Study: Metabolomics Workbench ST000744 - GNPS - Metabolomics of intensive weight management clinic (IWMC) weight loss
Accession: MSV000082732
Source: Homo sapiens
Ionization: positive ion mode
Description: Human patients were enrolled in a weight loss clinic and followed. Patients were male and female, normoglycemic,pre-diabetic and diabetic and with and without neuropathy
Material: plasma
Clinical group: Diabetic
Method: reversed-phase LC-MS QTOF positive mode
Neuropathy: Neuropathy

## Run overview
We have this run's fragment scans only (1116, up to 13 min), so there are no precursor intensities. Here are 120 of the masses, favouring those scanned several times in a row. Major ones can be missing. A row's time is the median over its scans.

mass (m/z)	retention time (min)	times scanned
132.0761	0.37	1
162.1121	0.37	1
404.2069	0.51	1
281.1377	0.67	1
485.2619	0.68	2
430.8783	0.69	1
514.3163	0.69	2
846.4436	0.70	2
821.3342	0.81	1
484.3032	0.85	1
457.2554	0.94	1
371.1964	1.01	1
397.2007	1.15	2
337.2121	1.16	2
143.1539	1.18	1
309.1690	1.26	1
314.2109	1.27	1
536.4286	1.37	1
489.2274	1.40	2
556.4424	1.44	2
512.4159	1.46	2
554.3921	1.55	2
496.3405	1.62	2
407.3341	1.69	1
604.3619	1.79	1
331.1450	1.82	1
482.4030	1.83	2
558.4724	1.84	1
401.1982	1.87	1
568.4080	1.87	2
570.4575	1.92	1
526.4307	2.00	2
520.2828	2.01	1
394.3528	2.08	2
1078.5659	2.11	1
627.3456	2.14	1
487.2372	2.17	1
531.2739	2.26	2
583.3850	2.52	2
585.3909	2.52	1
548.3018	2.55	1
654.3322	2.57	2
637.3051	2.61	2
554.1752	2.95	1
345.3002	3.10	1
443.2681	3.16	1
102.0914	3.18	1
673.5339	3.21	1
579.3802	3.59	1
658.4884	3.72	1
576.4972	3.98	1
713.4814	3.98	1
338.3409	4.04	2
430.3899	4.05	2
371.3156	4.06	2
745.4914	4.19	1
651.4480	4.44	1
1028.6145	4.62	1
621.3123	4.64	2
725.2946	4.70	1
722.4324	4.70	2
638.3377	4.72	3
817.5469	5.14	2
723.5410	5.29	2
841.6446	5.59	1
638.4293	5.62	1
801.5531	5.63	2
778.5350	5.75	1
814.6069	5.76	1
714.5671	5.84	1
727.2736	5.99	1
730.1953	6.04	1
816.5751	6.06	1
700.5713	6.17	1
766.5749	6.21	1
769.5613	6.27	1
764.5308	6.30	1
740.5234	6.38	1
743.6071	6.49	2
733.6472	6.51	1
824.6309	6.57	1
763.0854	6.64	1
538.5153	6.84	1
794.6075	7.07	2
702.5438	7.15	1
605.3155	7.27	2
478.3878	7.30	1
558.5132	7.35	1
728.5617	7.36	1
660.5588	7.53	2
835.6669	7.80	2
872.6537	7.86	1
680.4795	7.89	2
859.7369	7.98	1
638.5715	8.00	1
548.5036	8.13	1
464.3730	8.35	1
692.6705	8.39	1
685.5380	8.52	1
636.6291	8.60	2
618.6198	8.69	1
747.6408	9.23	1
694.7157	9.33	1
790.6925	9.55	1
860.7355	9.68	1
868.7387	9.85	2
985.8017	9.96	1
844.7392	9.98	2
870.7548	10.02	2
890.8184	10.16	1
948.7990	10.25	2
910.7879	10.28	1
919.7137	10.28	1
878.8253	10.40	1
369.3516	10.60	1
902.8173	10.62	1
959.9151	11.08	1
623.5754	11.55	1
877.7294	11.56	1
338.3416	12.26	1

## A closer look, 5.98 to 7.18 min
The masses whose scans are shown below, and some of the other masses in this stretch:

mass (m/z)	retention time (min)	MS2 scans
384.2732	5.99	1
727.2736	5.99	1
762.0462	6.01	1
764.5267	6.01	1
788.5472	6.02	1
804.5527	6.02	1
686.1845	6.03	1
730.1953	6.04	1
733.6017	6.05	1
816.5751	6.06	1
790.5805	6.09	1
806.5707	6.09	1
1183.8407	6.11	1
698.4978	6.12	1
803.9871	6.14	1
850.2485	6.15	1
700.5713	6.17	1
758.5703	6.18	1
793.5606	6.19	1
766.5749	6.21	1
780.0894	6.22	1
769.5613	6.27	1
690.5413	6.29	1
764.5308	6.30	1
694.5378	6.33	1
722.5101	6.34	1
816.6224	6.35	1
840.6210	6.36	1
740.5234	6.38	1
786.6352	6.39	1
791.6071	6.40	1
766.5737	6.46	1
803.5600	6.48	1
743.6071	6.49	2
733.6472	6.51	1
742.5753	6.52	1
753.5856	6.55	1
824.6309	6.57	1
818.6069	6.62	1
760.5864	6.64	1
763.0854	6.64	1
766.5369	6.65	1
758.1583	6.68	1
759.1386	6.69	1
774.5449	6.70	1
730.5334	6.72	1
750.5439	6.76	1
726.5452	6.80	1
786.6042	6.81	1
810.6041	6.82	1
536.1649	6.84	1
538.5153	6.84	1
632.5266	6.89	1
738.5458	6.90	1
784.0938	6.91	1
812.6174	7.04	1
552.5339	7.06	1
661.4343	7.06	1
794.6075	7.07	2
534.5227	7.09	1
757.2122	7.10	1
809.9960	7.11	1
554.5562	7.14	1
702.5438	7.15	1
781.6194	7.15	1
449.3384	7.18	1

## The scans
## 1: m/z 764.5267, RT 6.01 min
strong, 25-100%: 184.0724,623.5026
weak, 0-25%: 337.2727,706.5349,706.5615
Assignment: Ion formula C43H75NO8P+; adduct and structure open. Class: Glycerophospholipids.
Assigned peaks: 623.5026 C41H67O4+; 337.2727 C21H37O3+; 184.0724 C5H15NO4P+

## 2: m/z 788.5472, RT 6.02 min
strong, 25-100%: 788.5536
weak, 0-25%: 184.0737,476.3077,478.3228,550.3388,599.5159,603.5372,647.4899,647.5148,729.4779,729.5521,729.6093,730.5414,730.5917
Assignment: phosphatidylserine; PS 36:2; C42H78NO10P; [M+H]+.
Assigned peaks: 647.5148 C40H72O4P+; 647.4899 C39H67O7+; 603.5372 C39H71O4+; 599.5159 C36H72O4P+

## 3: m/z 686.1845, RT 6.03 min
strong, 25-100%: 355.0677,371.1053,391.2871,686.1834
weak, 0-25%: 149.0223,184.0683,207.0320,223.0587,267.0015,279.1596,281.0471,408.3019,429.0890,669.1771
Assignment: Likely siloxane background ion. This scan alone may not settle the call.

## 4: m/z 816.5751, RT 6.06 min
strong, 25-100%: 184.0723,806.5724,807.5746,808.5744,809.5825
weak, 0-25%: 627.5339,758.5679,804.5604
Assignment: Best ion formula, uncertain: C44H83NO10P+. The call may need more than this one scan. Some main peaks are unassigned, so the spectrum may be mixed.

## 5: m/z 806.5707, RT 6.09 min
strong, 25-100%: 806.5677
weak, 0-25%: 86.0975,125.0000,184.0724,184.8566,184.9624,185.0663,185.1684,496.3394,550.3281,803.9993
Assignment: Fragments are those of a phosphatidylcholine. Mass fits PC 38:6, C46H80NO8P, as [M+H]+.
Assigned peaks: 806.5677 C46H81NO8P+ (precursor); 550.3281 C30H49NO6P+; 184.0724 C5H15NO4P+; 125.0000 C2H6O4P+

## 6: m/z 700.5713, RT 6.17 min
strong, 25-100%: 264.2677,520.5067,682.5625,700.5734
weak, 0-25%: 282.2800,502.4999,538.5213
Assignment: The fragments point to hexosylceramide: HexCer 18:1;O2/16:0, C40H77NO8, [M+H]+.
Assigned peaks: 700.5734 C40H78NO8+ (precursor); 682.5625 C40H76NO7+ loss of H2O; 538.5213 C34H68NO3+; 520.5067 C34H66NO2+; 502.4999 C34H64NO+; 282.2800 C18H36NO+; 264.2677 C18H34N+

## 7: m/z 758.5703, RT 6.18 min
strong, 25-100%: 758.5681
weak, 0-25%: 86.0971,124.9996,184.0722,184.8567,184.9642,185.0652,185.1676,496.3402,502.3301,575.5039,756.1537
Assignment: PC 34:2, C42H80NO8P, [M+H]+; phosphatidylcholine by its class-specific fragments. Sum composition; the individual chains are not resolved.
Assigned peaks: 758.5681 C42H81NO8P+ (precursor); 575.5039 C37H67O4+; 502.3301 C26H49NO6P+; 496.3402 C24H51NO7P+; 184.0722 C5H15NO4P+; 124.9996 C2H6O4P+; 86.0971 C5H12N+

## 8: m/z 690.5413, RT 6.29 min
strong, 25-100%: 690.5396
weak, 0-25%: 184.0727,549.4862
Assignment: Lipid: PC O-30:1 (C38H76NO7P, [M+H]+). Sum composition; the individual chains are not resolved.
Assigned peaks: 690.5396 C38H77NO7P+ (precursor); 549.4862 C35H65O4+; 184.0727 C5H15NO4P+

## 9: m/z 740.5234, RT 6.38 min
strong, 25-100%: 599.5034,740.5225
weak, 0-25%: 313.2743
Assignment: Ion formula C41H75NO8P+; adduct and structure open. Class: Glycerophospholipids.
Assigned peaks: 740.5225 C41H75NO8P+ (precursor); 599.5034 C39H67O4+; 313.2743 C19H37O3+

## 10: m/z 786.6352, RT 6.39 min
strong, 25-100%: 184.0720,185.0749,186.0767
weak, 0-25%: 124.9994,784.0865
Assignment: Precursor ion composition C45H89NO7P+; no structure assigned.
Assigned peaks: 184.0720 C5H15NO4P+; 124.9994 C2H6O4P+

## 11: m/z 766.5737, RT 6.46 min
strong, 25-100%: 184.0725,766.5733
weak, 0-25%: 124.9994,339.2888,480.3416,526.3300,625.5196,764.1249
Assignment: [M+H]+ of PC O-36:5, C44H80NO7P (rule-based lipid annotation). Sum composition; the individual chains are not resolved.
Assigned peaks: 766.5733 C44H81NO7P+ (precursor); 526.3300 C28H49NO6P+; 480.3416 C24H51NO6P+; 339.2888 C21H39O3+; 184.0725 C5H15NO4P+; 124.9994 C2H6O4P+

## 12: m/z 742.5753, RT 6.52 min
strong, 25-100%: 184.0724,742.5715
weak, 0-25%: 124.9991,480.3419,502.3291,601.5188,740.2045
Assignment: Level 3: PC O-34:3 | C42H80NO7P | [M+H]+. Sum composition; the individual chains are not resolved.
Assigned peaks: 742.5715 C42H81NO7P+ (precursor); 601.5188 C39H69O4+; 502.3291 C26H49NO6P+; 480.3419 C24H51NO6P+; 184.0724 C5H15NO4P+; 124.9991 C2H6O4P+

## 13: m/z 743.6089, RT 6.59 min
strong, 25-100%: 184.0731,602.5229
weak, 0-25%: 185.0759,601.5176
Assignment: Level 3: SM 37:2;O2 | C42H83N2O6P | [M+H]+. Only the total of carbons and double bonds is known.
Assigned peaks: 184.0731 C5H15NO4P+

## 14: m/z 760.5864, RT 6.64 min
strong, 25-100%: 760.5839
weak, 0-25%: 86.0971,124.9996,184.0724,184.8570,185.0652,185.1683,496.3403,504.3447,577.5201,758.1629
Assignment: phosphatidylcholine; PC 34:1; C42H82NO8P; [M+H]+.
Assigned peaks: 760.5839 C42H83NO8P+ (precursor); 577.5201 C37H69O4+; 504.3447 C26H51NO6P+; 496.3403 C24H51NO7P+; 184.0724 C5H15NO4P+; 124.9996 C2H6O4P+; 86.0971 C5H12N+

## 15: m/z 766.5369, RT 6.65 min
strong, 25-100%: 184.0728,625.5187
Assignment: Ion formula C43H77NO8P+; adduct and structure open. Class: Glycerophospholipids.
Assigned peaks: 625.5187 C41H69O4+; 184.0728 C5H15NO4P+

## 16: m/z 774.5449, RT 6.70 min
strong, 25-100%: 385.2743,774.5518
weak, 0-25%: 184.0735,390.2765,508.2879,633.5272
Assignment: Formula only (level 4): ion C45H77NO7P+; adduct uncertain.
Assigned peaks: 633.5272 C39H72NO3P+•; 385.2743 C25H37O3+; 184.0735 C5H15NO4P+

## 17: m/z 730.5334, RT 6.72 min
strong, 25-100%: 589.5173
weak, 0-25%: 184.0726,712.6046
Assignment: Ion formula C40H77NO8P+; adduct and structure open. Class: Glycerophospholipids.
Assigned peaks: 589.5173 C38H69O4+; 184.0726 C5H15NO4P+

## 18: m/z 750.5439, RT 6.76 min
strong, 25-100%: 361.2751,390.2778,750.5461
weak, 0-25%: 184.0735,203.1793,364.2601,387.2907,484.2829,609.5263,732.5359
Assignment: Ion C43H77NO7P+, likely [M+H]+ of C43H76NO7P; structure open. Class: Glycerophospholipids.
Assigned peaks: 750.5461 C43H77NO7P+ (precursor); 732.5359 C43H75NO6P+ loss of H2O; 609.5263 C41H69O3+; 484.2829 C25H43NO6P+; 364.2601 C18H39NO4P+; 203.1793 C15H23+; 184.0735 C5H15NO4P+

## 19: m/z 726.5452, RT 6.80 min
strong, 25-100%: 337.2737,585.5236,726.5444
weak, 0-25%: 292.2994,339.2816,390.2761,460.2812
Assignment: [M+H]+ of PE O-36:4, C41H76NO7P.
Assigned peaks: 726.5444 C41H77NO7P+ (precursor); 585.5236 C39H69O3+; 460.2812 C23H43NO6P+; 337.2737 C21H37O3+; 292.2994 C20H38N+

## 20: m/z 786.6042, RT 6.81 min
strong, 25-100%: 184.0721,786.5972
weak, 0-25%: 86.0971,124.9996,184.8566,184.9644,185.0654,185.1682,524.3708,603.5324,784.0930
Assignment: PC 36:2, C44H84NO8P, [M+H]+; phosphatidylcholine by its class-specific fragments. Sum composition; the individual chains are not resolved.
Assigned peaks: 786.5972 C44H85NO8P+ (precursor); 603.5324 C39H71O4+; 524.3708 C26H55NO7P+; 184.0721 C5H15NO4P+; 124.9996 C2H6O4P+; 86.0971 C5H12N+

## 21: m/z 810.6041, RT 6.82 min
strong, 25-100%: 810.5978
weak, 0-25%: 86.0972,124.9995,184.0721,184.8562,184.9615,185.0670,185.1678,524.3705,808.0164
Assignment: Fragments are those of a phosphatidylcholine. Mass fits PC 38:4, C46H84NO8P, as [M+H]+. Sum composition; the individual chains are not resolved.
Assigned peaks: 810.5978 C46H85NO8P+ (precursor); 524.3705 C26H55NO7P+; 184.0721 C5H15NO4P+; 124.9995 C2H6O4P+; 86.0972 C5H12N+

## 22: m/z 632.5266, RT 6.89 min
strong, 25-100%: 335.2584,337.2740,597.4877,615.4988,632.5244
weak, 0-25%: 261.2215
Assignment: diacylglycerol; DG 18:2_18:3; C39H66O5; [M+NH4]+.
Assigned peaks: 632.5244 C39H70NO5+ (precursor); 615.4988 C39H67O5+ loss of NH3; 597.4877 C39H65O4+ loss of H2O + NH3; 337.2740 C21H37O3+; 335.2584 C21H35O3+; 261.2215 C18H29O+

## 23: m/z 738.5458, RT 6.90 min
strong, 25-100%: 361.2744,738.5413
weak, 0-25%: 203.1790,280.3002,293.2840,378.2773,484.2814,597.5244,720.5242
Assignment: Ion C42H77NO7P+, likely [M+H]+ of C42H76NO7P; structure open.
Assigned peaks: 738.5413 C42H77NO7P+ (precursor); 597.5244 C40H69O3+; 484.2814 C25H43NO6P+; 361.2744 C23H37O3+; 293.2840 C20H37O+; 280.3002 C19H38N+; 203.1790 C15H23+

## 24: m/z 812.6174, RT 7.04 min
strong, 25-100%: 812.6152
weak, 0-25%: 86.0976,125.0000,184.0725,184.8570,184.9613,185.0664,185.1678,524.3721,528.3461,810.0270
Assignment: [M+H]+ of PC 38:3, C46H86NO8P (rule-based lipid annotation).
Assigned peaks: 812.6152 C46H87NO8P+ (precursor); 528.3461 C28H51NO6P+; 524.3721 C26H55NO7P+; 184.0725 C5H15NO4P+; 125.0000 C2H6O4P+

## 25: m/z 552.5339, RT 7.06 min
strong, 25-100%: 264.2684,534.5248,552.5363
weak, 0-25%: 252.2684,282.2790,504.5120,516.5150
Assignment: [M+H]+ of Cer 18:1;O2/17:0, C35H69NO3 (rule-based lipid annotation). Double-bond positions are not determined.
Assigned peaks: 552.5363 C35H70NO3+ (precursor); 534.5248 C35H68NO2+ loss of H2O; 516.5150 C35H66NO+ loss of 2 H2O; 504.5120 C34H66NO+ loss of CH4O2; 282.2790 C18H36NO+; 264.2684 C18H34N+; 252.2684 C17H34N+

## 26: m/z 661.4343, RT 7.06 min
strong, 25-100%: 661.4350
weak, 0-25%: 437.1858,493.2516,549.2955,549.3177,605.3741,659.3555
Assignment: Unassigned.

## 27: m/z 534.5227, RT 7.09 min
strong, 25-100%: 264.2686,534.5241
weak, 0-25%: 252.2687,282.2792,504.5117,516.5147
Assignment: Elutes with scan 25, and together they fit one molecule, C35H69NO3, as [M+H]+ there and [M+H-H2O]+ here. The ion is then C35H68NO2+.
Assigned peaks: 534.5241 C35H68NO2+ (precursor); 516.5147 C35H66NO+ loss of H2O; 504.5117 C34H66NO+ loss of CH2O; 282.2792 C18H36NO+; 264.2686 C18H34N+; 252.2687 C17H34N+

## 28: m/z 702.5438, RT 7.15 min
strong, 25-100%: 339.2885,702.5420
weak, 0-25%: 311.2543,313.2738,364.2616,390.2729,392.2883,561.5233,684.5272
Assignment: Ion C39H77NO7P+, likely [M+H]+ of C39H76NO7P; structure open. Class: Glycerophospholipids.
Assigned peaks: 702.5420 C39H77NO7P+ (precursor); 684.5272 C39H75NO6P+ loss of H2O; 561.5233 C37H69O3+; 339.2885 C21H39O3+; 313.2738 C19H37O3+

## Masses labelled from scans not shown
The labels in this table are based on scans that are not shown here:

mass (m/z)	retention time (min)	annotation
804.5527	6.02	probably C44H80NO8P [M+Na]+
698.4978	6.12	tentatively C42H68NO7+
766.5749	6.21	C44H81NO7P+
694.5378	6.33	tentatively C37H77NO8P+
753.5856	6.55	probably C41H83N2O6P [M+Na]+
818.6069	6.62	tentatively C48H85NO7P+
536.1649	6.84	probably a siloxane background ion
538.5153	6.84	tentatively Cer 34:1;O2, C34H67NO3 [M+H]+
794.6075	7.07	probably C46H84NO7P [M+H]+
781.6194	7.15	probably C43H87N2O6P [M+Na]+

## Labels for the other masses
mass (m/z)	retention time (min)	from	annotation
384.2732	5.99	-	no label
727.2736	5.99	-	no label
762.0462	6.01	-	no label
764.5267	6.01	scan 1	C43H75NO8P+
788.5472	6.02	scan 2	PS 36:2, C42H78NO10P [M+H]+
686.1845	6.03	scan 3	probably a siloxane background ion
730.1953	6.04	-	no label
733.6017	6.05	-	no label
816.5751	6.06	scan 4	tentatively C44H83NO10P+ (the spectrum may be mixed)
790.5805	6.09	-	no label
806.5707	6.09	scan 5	PC 38:6, C46H80NO8P [M+H]+
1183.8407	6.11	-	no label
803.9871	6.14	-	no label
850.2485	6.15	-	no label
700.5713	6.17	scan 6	HexCer 18:1;O2/16:0, C40H77NO8 [M+H]+
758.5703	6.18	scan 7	PC 34:2, C42H80NO8P [M+H]+
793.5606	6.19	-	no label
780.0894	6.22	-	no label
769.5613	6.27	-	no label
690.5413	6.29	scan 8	PC O-30:1, C38H76NO7P [M+H]+
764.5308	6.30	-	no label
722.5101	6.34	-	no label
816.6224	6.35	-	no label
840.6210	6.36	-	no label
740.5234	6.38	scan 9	C41H75NO8P+
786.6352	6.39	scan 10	C45H89NO7P+
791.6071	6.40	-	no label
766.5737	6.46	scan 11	PC O-36:5, C44H80NO7P [M+H]+
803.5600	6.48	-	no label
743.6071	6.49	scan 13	SM 37:2;O2, C42H83N2O6P [M+H]+
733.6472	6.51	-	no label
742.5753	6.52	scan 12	PC O-34:3, C42H80NO7P [M+H]+
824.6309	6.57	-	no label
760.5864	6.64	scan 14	PC 34:1, C42H82NO8P [M+H]+
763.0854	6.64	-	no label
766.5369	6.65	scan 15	C43H77NO8P+
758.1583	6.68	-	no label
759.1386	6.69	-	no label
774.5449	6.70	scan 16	C45H77NO7P+
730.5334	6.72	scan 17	C40H77NO8P+
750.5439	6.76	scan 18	probably C43H76NO7P [M+H]+
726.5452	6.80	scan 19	PE O-36:4, C41H76NO7P [M+H]+
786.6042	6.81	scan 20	PC 36:2, C44H84NO8P [M+H]+
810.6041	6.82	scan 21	PC 38:4, C46H84NO8P [M+H]+
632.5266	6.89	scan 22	DG 18:2_18:3, C39H66O5 [M+NH4]+
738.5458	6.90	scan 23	probably C42H76NO7P [M+H]+
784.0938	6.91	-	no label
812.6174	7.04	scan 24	PC 38:3, C46H86NO8P [M+H]+
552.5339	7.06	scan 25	Cer 18:1;O2/17:0, C35H69NO3 [M+H]+
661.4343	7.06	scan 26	no label
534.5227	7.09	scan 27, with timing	probably [M+H-H2O]+ of the molecule that gives 552.5339 (Cer 18:1;O2/17:0)
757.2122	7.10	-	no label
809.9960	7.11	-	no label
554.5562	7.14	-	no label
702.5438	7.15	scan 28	probably C39H76NO7P [M+H]+
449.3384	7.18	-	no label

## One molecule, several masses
- At 7.06 min, 2 masses probably come from one molecule, Cer 18:1;O2/17:0 (C35H69NO3): 552.5339 [M+H]+ and 534.5227 [M+H-H2O]+.